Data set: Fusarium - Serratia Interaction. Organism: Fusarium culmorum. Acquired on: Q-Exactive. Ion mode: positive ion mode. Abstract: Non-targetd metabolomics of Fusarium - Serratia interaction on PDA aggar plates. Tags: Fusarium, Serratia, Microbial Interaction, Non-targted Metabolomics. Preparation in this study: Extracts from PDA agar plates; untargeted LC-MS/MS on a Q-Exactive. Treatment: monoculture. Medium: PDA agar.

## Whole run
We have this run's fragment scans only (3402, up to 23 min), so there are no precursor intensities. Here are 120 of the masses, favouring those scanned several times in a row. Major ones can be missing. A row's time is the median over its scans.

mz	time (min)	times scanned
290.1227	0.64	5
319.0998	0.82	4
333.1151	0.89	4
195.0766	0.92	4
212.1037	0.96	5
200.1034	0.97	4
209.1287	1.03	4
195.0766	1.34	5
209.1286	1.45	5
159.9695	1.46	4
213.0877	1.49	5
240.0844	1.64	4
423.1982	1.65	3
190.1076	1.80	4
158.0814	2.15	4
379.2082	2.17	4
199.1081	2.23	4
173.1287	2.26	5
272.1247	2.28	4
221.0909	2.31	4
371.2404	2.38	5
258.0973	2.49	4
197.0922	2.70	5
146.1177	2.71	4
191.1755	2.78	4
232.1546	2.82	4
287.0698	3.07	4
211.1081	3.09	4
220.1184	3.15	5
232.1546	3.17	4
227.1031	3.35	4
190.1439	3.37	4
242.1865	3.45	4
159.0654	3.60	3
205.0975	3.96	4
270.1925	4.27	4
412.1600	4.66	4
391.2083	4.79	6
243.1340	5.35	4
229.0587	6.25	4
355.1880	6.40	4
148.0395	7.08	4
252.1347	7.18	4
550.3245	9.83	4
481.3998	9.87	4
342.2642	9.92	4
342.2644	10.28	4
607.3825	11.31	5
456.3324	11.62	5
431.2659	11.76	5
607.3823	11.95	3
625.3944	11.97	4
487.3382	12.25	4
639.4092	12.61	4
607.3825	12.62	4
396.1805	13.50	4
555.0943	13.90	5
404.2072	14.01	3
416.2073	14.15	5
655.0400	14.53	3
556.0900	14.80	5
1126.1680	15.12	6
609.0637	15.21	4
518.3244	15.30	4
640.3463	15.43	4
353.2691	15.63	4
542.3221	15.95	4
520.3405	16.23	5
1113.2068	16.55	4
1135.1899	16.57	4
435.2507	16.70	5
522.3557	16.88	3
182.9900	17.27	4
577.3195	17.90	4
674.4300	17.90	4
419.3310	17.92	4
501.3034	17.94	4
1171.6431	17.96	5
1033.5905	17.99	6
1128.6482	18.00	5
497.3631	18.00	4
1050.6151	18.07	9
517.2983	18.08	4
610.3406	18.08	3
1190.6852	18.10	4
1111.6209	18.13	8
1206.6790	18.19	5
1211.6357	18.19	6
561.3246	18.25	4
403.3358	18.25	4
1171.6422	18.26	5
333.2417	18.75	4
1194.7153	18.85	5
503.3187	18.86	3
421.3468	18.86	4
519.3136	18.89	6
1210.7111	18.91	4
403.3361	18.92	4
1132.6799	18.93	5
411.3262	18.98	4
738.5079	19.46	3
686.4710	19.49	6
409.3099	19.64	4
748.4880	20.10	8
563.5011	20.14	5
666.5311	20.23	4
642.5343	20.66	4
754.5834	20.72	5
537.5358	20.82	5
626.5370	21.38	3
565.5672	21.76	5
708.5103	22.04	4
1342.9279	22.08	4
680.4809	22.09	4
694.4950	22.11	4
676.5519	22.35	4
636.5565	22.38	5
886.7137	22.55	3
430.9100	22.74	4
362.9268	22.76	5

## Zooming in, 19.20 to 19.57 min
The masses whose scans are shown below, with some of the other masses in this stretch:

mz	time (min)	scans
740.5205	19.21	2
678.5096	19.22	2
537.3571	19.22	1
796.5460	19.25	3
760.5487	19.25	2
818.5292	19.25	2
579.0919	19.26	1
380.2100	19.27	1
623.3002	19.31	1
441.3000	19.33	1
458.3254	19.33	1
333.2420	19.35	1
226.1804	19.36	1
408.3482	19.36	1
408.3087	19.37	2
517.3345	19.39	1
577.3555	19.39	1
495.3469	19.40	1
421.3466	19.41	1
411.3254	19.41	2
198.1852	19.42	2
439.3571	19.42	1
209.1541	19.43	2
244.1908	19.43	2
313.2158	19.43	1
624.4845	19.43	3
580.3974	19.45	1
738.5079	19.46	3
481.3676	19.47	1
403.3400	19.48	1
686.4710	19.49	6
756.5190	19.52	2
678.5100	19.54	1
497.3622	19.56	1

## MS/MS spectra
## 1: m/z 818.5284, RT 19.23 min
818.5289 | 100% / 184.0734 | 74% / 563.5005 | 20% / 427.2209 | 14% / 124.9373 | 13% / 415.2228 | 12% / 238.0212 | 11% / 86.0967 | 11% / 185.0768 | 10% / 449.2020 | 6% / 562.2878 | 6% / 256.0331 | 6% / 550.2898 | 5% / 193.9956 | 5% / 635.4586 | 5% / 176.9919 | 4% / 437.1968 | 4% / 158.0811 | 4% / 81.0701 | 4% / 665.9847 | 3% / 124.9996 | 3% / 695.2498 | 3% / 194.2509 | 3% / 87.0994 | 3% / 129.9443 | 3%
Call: Ion formula probably C44H78NNaO9P+. Another ion of the same compound would help confirm this. Confidence 0.52.
Assigned peaks:
m/z 81.0701 C6H9+
m/z 86.0967 C5H12N+
m/z 158.0811 C7H12NO3+
m/z 176.9919 C3H7NaO5P+
m/z 437.1968 C26H29O6+
m/z 550.2898 C27H46NNaO7P+
m/z 562.2878 C28H46NNaO7P+
m/z 818.5289 C44H78NNaO9P+ precursor

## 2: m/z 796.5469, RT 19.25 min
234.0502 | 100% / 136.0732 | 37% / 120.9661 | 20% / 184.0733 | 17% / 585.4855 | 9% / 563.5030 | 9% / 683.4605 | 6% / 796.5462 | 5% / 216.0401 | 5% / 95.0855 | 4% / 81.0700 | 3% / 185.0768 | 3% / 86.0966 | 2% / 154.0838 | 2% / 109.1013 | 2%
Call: Ion formula probably C42H80NNaO9P+. Confidence 0.66.
Assigned peaks:
m/z 95.0855 C7H11+
m/z 136.0732 C6H11NNaO+
m/z 216.0401 C6H12NNaO4P+
m/z 234.0502 C6H14NNaO5P+
m/z 683.4605 C36H69NaO8P+
m/z 796.5462 C42H80NNaO9P+ precursor

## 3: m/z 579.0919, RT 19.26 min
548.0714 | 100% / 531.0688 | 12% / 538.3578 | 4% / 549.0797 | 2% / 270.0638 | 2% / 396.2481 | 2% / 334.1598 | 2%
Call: Ion formula probably C30H20NaO11+. Confidence 0.61.
Assigned peaks:
m/z 531.0688 C29H16NaO9+ loss of CH4O2
m/z 548.0714 C29H17NaO10+•

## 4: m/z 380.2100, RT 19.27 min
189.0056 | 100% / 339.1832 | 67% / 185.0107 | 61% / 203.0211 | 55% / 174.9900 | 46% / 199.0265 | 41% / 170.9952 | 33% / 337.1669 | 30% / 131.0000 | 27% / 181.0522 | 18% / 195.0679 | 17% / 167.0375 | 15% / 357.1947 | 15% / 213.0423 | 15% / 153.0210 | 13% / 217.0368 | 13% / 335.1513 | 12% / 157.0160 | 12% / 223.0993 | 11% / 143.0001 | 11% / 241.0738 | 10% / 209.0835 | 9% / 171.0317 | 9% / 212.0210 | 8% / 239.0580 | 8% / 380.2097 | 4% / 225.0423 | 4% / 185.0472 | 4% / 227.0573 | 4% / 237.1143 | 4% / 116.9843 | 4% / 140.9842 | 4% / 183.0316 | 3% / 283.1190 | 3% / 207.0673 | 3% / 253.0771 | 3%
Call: Reads as metal adduct ion. Confidence 0.87.

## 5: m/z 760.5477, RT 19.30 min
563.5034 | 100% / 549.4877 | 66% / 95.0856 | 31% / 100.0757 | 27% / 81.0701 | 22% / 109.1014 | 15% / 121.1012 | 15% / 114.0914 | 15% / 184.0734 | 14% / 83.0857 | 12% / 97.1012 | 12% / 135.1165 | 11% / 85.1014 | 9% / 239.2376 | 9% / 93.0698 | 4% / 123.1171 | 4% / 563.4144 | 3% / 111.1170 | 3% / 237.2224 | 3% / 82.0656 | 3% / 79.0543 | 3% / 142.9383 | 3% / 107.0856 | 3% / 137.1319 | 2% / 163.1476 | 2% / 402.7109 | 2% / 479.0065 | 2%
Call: Low-mass fragments fit 135.1165 C10H15+, 121.1012 C9H13+, 109.1014 C8H13+, 97.1012 C7H13+, 95.0856 C7H11+, 85.1014 C6H13+, 83.0857 C6H11+, 81.0701 C6H9+. No confident formula. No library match.

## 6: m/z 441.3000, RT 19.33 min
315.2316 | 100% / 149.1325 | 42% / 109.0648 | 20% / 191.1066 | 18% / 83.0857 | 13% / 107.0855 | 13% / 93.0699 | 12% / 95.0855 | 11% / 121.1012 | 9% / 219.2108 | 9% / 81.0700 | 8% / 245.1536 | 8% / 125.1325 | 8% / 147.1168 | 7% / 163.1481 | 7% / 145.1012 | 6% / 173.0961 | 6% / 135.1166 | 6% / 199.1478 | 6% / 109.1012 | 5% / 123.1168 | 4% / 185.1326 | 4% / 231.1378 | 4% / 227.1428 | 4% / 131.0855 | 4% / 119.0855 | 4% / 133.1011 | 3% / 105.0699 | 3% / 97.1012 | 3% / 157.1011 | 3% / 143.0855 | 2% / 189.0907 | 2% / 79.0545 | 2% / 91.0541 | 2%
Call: Likely formula C28H40O4 ([M+H]+, ion C28H41O4+). Confidence 0.83.
Assigned peaks:
m/z 81.0700 C6H9+
m/z 83.0857 C6H11+
m/z 93.0699 C7H9+
m/z 95.0855 C7H11+
m/z 107.0855 C8H11+
m/z 109.0648 C7H9O+
m/z 109.1012 C8H13+
m/z 121.1012 C9H13+
m/z 123.1168 C9H15+
m/z 125.1325 C9H17+
m/z 135.1166 C10H15+
m/z 145.1012 C11H13+
m/z 147.1168 C11H15+
m/z 149.1325 C11H17+
m/z 163.1481 C12H19+
m/z 173.0961 C12H13O+
m/z 191.1066 C12H15O2+
m/z 199.1478 C15H19+
m/z 219.2108 C16H27+
m/z 245.1536 C16H21O2+
m/z 315.2316 C21H31O2+
Possible structures for C28H40O4 [M+H]+ (probability):
Jiangxienone, CC(C)C(C)C=CC(C)C1CCC2C(=CC(=O)OC3(C)CCC=CC3=O)C(=O)CCC21C: 16%
other: 84%

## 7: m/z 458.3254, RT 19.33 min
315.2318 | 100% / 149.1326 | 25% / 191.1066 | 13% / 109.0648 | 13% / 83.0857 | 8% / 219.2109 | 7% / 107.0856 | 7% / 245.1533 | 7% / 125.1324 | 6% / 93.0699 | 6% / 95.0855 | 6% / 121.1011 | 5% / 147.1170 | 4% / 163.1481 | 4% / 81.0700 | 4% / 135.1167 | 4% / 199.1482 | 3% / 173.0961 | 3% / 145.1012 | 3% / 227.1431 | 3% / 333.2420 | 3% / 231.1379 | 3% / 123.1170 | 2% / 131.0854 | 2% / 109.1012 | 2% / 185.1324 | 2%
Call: Elutes with scan 6, and the two masses fit one molecule, C28H40O4, as [M+H]+ there and [M+NH4]+ here. Tentatively Jiangxienone, CC(C)C(C)C=CC(C)C1CCC2C(=CC(=O)OC3(C)CCC=CC3=O)C(=O)CCC21C (C28H40O4, [M+NH4]+). Confidence 0.57. Likely class: Prenol lipids.
Assigned peaks:
m/z 83.0857 C6H11+
m/z 93.0699 C7H9+
m/z 95.0855 C7H11+
m/z 107.0856 C8H11+
m/z 109.0648 C7H9O+
m/z 121.1011 C9H13+
m/z 125.1324 C9H17+
m/z 147.1170 C11H15+
m/z 149.1326 C11H17+
m/z 163.1481 C12H19+
m/z 191.1066 C12H15O2+
m/z 219.2109 C16H27+
m/z 245.1533 C16H21O2+
m/z 315.2318 C21H31O2+
Possible structures for C28H40O4 [M+NH4]+ (probability):
Jiangxienone, CC(C)C(C)C=CC(C)C1CCC2C(=CC(=O)OC3(C)CCC=CC3=O)C(=O)CCC21C: 57%
other: 43%

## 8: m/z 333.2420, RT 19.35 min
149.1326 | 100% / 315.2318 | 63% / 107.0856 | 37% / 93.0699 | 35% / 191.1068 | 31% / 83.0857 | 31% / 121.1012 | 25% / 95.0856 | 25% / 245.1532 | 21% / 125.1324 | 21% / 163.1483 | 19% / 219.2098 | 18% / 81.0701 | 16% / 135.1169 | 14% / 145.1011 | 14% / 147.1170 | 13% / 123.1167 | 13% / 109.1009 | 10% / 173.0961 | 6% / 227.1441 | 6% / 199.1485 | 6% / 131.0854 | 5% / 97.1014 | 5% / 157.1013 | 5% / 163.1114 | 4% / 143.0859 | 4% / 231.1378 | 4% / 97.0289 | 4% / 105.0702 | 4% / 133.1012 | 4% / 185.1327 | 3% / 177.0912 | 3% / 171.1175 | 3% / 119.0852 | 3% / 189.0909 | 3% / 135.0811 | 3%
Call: Composition C21H33O3+; not identified further. Confidence 1.00.
Assigned peaks:
m/z 81.0701 C6H9+
m/z 83.0857 C6H11+
m/z 93.0699 C7H9+
m/z 95.0856 C7H11+
m/z 97.1014 C7H13+
m/z 107.0856 C8H11+
m/z 109.1009 C8H13+
m/z 121.1012 C9H13+
m/z 123.1167 C9H15+
m/z 125.1324 C9H17+
m/z 131.0854 C10H11+
m/z 135.1169 C10H15+
m/z 143.0859 C11H11+
m/z 145.1011 C11H13+
m/z 147.1170 C11H15+
m/z 149.1326 C11H17+
m/z 157.1013 C12H13+
m/z 163.1114 C11H15O+
m/z 163.1483 C12H19+
m/z 173.0961 C12H13O+
m/z 191.1068 C12H15O2+
m/z 199.1485 C15H19+
m/z 219.2098 C16H27+
m/z 231.1378 C15H19O2+
m/z 245.1532 C16H21O2+ loss of C5H12O
m/z 315.2318 C21H31O2+ loss of H2O
Possible structures for C21H32O3 [M+H]+ (probability):
Demethylincisterol A3, CC(C)C(C)C=CC(C)C1CCC2C3=CC(=O)OC3(O)CCC21C: 32%
Fusariumin C, CCC(C)C(C)C=CC(C)C1CCC2=C(C(=O)O)C(=O)CCC21C: 5%
other: 63%

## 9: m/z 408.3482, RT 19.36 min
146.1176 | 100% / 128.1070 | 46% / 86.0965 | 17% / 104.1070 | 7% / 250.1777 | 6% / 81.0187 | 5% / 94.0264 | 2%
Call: Likely formula C25H45NO3 ([M+H]+, ion C25H46NO3+). Confidence 0.89. Likely class: Fatty Acyls.
Assigned peaks:
m/z 86.0965 C5H12N+
m/z 104.1070 C5H14NO+
m/z 128.1070 C7H14NO+
m/z 146.1176 C7H16NO2+
Possible structures for C25H45NO3 [M+H]+ (probability):
CCCCCC=CCC=CCCCCCCCC(=O)OCCCCCNC(C)=O (in silico): 11%
other: 89%

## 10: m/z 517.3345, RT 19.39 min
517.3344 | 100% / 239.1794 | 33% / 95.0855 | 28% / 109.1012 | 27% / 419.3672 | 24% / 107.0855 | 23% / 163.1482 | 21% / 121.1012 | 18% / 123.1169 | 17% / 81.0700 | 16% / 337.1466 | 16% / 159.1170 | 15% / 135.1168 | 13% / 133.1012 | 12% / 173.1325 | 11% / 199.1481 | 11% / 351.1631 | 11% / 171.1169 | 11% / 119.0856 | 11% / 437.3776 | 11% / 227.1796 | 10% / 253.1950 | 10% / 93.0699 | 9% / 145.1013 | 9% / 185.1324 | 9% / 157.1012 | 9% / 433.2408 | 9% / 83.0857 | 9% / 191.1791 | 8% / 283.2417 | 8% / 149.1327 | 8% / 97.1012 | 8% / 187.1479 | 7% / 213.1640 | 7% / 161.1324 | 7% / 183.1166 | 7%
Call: Neutral losses: SO3 to 437.3776. Low-mass fragments fit 173.1325 C13H17+, 171.1169 C13H15+, 163.1482 C12H19+, 161.1324 C12H17+, 159.1170 C12H15+, 157.1012 C12H13+, 149.1327 C11H17+, 145.1013 C11H13+, 135.1168 C10H15+, 133.1012 C10H13+, 123.1169 C9H15+, 121.1012 C9H13+, 119.0856 C9H11+, 109.1012 C8H13+, 107.0855 C8H11+, 97.1012 C7H13+, 95.0855 C7H11+, 93.0699 C7H9+, 83.0857 C6H11+, 81.0700 C6H9+. Candidate ion formulas, none certain: C31H49O4S+, score 0.34. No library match.

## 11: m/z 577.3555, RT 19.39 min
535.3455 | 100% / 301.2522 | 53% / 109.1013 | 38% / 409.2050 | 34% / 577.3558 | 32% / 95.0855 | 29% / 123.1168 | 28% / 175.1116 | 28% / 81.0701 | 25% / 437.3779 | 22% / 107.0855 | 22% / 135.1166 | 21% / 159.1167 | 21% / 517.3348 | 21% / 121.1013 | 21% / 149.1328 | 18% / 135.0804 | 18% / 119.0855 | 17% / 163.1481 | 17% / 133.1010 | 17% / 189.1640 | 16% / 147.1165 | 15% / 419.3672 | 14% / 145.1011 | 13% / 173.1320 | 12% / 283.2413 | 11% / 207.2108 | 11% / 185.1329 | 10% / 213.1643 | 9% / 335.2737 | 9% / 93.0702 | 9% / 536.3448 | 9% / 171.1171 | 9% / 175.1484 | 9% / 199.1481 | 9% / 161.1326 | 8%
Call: Neutral losses: C2H2O to 535.3455, C2H4O2 to 517.3348. Candidate ion formulas, none certain: C33H53O6S+, score 0.52; C29H53O11+, score 0.09. Under C33H53O6S+: assigned ions: 535.3455 C31H51O5S+, 517.3348 C31H49O4S+, 437.3779 C31H49O+, 419.3672 C31H47+, 409.2050 C22H33O5S+, 335.2737 C25H35+, 301.2522 C21H33O+, 283.2413 C21H31+, 213.1643 C16H21+, 207.2108 C15H27+, 199.1481 C15H19+, 189.1640 C14H21+, 185.1329 C14H17+, 175.1484 C13H19+, 175.1116 C12H15O+, 173.1320 C13H17+, 171.1171 C13H15+, 163.1481 C12H19+, 161.1326 C12H17+, 159.1167 C12H15+, 149.1328 C11H17+, 147.1165 C11H15+, 145.1011 C11H13+, 135.1166 C10H15+, 135.0804 C9H11O+, 133.1010 C10H13+, 123.1168 C9H15+, 121.1013 C9H13+, 119.0855 C9H11+, 109.1013 C8H13+, 107.0855 C8H11+, 95.0855 C7H11+, 93.0702 C7H9+, 81.0701 C6H9+. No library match.

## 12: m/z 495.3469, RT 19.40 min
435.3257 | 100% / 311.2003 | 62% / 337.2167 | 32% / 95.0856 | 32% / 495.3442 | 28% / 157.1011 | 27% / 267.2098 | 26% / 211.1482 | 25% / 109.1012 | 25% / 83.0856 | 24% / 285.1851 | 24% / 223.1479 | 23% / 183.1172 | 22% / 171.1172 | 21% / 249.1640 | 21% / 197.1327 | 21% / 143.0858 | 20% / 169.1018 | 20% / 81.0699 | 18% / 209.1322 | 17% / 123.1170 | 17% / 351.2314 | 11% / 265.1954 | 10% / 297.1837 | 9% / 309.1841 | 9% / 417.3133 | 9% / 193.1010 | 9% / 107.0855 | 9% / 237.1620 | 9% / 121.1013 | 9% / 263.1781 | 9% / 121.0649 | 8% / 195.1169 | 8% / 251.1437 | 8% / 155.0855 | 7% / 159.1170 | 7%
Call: Composition C32H47O4+; not identified further. Confidence 0.98.
Assigned peaks:
m/z 81.0699 C6H9+
m/z 83.0856 C6H11+
m/z 95.0856 C7H11+
m/z 107.0855 C8H11+
m/z 109.1012 C8H13+
m/z 121.0649 C8H9O+
m/z 121.1013 C9H13+
m/z 123.1170 C9H15+
m/z 143.0858 C11H11+
m/z 155.0855 C12H11+
m/z 157.1011 C12H13+
m/z 159.1170 C12H15+
m/z 169.1018 C13H13+
m/z 171.1172 C13H15+
m/z 183.1172 C14H15+
m/z 193.1010 C15H13+
m/z 195.1169 C15H15+
m/z 197.1327 C15H17+
m/z 209.1322 C16H17+
m/z 211.1482 C16H19+
m/z 223.1479 C17H19+
m/z 249.1640 C19H21+
m/z 251.1437 C18H19O+
m/z 263.1781 C20H23+
m/z 265.1954 C20H25+
m/z 267.2098 C20H27+
m/z 285.1851 C19H25O2+
m/z 297.1837 C20H25O2+
m/z 309.1841 C21H25O2+
m/z 311.2003 C21H27O2+
m/z 337.2167 C23H29O2+
m/z 351.2314 C24H31O2+
m/z 417.3133 C30H41O+ loss of C2H6O3
m/z 435.3257 C30H43O2+ loss of C2H4O2
m/z 495.3442 C32H47O4+ precursor
Possible structures for C32H48O5 [M+H-H2O]+ (probability):
Ganoderic Acid X, CC(=O)OC1CC(C(C)CCC=C(C)C(=O)O)C2(C)CC=C3C(=CCC4C3(C)CCC(O)C4(C)C)C12C: 9%
Ganoderic acid Mf, CC(=O)OC1CCC2(C)C3=CCC4(C)C(C(C)CCC=C(C)C(=O)O)CC(O)C4(C)C3=CCC2C1(C)C: 5%
other: 86%

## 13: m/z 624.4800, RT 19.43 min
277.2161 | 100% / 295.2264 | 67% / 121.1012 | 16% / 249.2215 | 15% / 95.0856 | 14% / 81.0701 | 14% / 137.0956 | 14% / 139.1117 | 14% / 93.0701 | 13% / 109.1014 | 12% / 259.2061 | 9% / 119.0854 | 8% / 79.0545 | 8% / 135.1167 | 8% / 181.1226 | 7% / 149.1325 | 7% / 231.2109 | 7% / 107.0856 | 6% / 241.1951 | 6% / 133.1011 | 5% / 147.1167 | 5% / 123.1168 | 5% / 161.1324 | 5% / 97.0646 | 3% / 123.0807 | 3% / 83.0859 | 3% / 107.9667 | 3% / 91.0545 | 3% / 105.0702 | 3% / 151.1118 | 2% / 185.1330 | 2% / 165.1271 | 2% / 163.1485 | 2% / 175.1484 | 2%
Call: Ion formula probably C36H66NO7+. Confidence 0.63.
Assigned peaks:
m/z 79.0545 C6H7+
m/z 81.0701 C6H9+
m/z 93.0701 C7H9+
m/z 95.0856 C7H11+
m/z 107.0856 C8H11+
m/z 109.1014 C8H13+
m/z 119.0854 C9H11+
m/z 121.1012 C9H13+
m/z 123.1168 C9H15+
m/z 133.1011 C10H13+
m/z 135.1167 C10H15+
m/z 137.0956 C9H13O+
m/z 139.1117 C9H15O+
m/z 147.1167 C11H15+
m/z 149.1325 C11H17+
m/z 161.1324 C12H17+
m/z 181.1226 C11H17O2+
m/z 231.2109 C17H27+
m/z 241.1951 C18H25+
m/z 249.2215 C17H29O+
m/z 259.2061 C18H27O+
m/z 277.2161 C18H29O2+
m/z 295.2264 C18H31O3+

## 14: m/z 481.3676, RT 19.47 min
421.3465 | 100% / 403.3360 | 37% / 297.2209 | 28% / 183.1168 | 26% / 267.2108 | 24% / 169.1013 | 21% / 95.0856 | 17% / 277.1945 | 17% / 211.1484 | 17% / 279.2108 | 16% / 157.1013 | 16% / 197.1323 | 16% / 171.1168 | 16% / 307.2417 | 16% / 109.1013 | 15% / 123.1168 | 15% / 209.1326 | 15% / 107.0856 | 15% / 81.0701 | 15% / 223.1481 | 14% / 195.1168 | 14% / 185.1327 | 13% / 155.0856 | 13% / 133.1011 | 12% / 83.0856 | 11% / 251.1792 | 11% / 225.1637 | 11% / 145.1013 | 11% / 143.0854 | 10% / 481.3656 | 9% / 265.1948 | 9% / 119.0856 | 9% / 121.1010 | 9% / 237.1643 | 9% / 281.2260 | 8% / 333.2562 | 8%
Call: Composition C32H49O3+; not identified further. Confidence 1.00.
Assigned peaks:
m/z 81.0701 C6H9+
m/z 83.0856 C6H11+
m/z 95.0856 C7H11+
m/z 107.0856 C8H11+
m/z 109.1013 C8H13+
m/z 119.0856 C9H11+
m/z 121.1010 C9H13+
m/z 123.1168 C9H15+
m/z 133.1011 C10H13+
m/z 143.0854 C11H11+
m/z 145.1013 C11H13+
m/z 155.0856 C12H11+
m/z 157.1013 C12H13+
m/z 169.1013 C13H13+
m/z 171.1168 C13H15+
m/z 183.1168 C14H15+
m/z 185.1327 C14H17+
m/z 195.1168 C15H15+
m/z 197.1323 C15H17+
m/z 209.1326 C16H17+
m/z 211.1484 C16H19+
m/z 223.1481 C17H19+
m/z 225.1637 C17H21+
m/z 237.1643 C18H21+
m/z 251.1792 C19H23+
m/z 265.1948 C20H25+
m/z 267.2108 C20H27+
m/z 277.1945 C21H25+
m/z 279.2108 C21H27+
m/z 281.2260 C21H29+
m/z 297.2209 C21H29O+
m/z 307.2417 C23H31+
m/z 333.2562 C25H33+
m/z 403.3360 C30H43+ loss of C2H6O3
m/z 421.3465 C30H45O+ loss of C2H4O2
m/z 481.3656 C32H49O3+ precursor

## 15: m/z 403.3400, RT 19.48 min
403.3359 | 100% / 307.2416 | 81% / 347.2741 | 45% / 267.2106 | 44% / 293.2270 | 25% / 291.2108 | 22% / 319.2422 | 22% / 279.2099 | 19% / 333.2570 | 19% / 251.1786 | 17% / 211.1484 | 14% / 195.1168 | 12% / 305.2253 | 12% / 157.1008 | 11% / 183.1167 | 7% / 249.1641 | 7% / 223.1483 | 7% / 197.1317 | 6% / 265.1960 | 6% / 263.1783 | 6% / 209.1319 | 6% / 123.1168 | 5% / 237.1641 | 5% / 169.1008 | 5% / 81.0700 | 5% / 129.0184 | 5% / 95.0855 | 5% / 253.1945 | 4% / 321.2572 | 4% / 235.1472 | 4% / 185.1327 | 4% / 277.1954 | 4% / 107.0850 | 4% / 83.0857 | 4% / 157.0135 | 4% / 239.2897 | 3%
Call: Low-mass fragments fit 169.1008 C13H13+, 157.1008 C12H13+, 123.1168 C9H15+, 95.0855 C7H11+, 81.0700 C6H9+. No confident formula. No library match.

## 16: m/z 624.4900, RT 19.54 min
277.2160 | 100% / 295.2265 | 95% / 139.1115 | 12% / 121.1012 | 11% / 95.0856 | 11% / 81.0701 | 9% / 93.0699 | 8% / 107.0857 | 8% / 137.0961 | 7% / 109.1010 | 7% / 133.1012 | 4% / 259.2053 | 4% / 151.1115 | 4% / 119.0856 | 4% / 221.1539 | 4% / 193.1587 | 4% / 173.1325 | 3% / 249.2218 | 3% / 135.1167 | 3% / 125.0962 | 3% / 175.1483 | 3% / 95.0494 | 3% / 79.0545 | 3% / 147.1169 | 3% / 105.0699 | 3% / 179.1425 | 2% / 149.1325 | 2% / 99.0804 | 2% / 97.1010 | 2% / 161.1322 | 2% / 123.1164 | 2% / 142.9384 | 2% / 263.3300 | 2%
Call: Low-mass fragments fit 121.1012 C9H13+, 109.1010 C8H13+, 107.0857 C8H11+, 95.0856 C7H11+, 93.0699 C7H9+, 81.0701 C6H9+. No confident formula. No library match.

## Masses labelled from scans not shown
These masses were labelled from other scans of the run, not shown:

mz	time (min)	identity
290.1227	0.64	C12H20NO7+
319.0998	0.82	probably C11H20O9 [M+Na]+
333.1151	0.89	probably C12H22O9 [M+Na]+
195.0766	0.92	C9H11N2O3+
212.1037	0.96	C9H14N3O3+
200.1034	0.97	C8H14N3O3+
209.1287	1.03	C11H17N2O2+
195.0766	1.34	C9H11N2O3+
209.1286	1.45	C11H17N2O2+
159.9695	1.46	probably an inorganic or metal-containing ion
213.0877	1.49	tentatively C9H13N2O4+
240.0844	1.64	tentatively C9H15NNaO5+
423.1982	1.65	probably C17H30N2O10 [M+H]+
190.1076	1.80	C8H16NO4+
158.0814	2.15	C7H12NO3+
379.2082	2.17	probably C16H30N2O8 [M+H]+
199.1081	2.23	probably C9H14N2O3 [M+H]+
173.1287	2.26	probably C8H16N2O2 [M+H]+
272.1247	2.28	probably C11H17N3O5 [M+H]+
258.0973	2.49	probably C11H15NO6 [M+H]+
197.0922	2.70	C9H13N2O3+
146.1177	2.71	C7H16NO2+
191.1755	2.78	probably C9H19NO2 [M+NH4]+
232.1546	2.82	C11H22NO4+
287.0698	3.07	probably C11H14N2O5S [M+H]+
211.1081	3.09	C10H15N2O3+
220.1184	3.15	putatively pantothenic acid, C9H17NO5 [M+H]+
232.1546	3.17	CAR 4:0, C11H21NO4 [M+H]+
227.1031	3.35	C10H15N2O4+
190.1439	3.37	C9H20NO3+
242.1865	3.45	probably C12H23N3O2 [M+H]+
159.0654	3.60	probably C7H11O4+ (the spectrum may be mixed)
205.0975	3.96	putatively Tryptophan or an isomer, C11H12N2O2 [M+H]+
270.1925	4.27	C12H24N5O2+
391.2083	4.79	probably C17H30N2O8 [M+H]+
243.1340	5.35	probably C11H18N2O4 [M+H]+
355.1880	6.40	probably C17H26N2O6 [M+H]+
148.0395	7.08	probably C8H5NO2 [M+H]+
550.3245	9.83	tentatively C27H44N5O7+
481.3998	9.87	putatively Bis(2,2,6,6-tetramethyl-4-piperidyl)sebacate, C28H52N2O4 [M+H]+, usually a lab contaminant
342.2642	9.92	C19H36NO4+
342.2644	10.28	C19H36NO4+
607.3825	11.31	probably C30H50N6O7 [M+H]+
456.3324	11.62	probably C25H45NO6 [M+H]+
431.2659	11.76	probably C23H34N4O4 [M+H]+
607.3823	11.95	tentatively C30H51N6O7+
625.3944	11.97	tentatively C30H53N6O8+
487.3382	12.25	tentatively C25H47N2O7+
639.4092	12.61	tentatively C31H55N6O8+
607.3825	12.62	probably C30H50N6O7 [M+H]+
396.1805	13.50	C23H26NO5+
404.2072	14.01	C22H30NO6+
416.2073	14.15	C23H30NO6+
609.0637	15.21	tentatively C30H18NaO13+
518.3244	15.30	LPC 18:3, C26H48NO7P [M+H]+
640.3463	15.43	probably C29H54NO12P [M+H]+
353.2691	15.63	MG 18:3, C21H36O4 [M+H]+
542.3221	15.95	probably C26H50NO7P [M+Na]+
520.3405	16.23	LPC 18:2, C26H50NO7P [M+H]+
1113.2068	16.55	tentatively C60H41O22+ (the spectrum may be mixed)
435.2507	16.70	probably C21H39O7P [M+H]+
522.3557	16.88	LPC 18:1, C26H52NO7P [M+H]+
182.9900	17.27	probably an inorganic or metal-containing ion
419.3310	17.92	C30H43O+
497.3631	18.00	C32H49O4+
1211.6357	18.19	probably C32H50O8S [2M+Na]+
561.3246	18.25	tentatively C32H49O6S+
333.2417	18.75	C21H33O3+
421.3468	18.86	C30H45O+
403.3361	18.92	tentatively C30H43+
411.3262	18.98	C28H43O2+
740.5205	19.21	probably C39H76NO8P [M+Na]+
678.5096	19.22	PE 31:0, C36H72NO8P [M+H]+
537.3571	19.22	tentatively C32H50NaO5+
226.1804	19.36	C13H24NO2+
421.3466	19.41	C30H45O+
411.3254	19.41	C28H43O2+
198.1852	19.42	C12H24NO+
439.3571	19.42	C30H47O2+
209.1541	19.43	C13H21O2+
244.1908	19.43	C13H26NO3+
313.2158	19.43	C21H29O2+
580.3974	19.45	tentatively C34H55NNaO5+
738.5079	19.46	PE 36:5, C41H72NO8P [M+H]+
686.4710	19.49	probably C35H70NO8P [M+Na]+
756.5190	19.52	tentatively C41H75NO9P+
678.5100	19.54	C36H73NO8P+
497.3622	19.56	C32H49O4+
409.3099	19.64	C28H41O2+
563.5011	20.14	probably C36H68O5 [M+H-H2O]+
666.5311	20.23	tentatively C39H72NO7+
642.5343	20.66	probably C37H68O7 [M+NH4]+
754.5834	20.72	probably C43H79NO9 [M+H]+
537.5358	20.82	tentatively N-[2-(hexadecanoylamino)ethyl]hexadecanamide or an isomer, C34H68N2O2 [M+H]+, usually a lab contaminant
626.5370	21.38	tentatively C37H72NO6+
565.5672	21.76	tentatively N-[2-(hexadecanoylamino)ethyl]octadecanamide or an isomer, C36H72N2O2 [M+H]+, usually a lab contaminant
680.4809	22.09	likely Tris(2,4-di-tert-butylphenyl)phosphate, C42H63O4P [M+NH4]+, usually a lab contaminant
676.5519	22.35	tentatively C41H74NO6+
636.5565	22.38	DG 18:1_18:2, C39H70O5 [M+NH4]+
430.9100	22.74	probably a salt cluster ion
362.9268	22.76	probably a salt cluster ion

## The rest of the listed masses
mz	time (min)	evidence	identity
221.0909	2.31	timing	probably [M+Na]+ of the molecule that gives 199.1081 (C9H14N2O3)
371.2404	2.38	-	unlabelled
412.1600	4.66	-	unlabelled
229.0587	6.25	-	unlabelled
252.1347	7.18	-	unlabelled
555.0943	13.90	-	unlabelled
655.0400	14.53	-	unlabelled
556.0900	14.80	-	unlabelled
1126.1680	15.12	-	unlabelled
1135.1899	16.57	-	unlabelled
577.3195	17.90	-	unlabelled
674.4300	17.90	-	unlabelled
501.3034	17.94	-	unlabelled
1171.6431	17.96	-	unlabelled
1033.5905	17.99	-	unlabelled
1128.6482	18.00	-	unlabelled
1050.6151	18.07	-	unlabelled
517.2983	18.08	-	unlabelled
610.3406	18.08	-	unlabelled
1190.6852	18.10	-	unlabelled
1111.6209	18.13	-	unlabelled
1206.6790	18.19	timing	probably [2M+NH4]+ of the molecule that gives 1211.6357 (C32H50O8S)
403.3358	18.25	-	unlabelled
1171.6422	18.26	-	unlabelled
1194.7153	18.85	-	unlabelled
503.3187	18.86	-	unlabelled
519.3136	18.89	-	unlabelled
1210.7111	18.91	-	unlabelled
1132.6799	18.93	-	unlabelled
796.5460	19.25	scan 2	tentatively C42H80NNaO9P+
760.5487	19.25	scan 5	unlabelled
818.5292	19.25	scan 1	tentatively C44H78NNaO9P+
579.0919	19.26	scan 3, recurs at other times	tentatively C30H20NaO11+ (perhaps background, or a peak's tail)
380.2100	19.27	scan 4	probably a metal adduct ion
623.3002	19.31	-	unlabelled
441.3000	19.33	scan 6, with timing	probably [M+H]+ of the molecule that gives 458.3254 (tentatively Jiangxienone)
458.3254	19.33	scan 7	tentatively Jiangxienone, C28H40O4 [M+NH4]+
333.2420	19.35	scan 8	C21H33O3+
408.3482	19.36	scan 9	probably C25H45NO3 [M+H]+
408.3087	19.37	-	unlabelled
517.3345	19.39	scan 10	unlabelled
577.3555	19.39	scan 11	unlabelled
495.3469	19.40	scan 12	C32H47O4+
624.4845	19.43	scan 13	tentatively C36H66NO7+
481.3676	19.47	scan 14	C32H49O3+
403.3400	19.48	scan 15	unlabelled
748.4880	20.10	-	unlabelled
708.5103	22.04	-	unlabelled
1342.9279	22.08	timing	probably [2M+NH4]+ of the molecule that gives 680.4809 (likely Tris(2,4-di-tert-butylphenyl)phosphate), usually a lab contaminant
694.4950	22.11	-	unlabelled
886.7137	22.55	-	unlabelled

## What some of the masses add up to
- At 2.23 min, 2 masses probably come from one molecule, C9H14N2O3: 199.1081 [M+H]+ and 221.0909 [M+Na]+.
- At 18.19 min, 2 masses probably come from one molecule, C32H50O8S: 1211.6357 [2M+Na]+ and 1206.6790 [2M+NH4]+.
- At 19.33 min, 2 masses probably come from one molecule, tentatively Jiangxienone (C28H40O4): 458.3254 [M+NH4]+ and 441.3000 [M+H]+.
- At 22.09 min, 2 masses probably come from one molecule, likely Tris(2,4-di-tert-butylphenyl)phosphate (C42H63O4P), usually a lab contaminant: 680.4809 [M+NH4]+ and 1342.9279 [2M+NH4]+.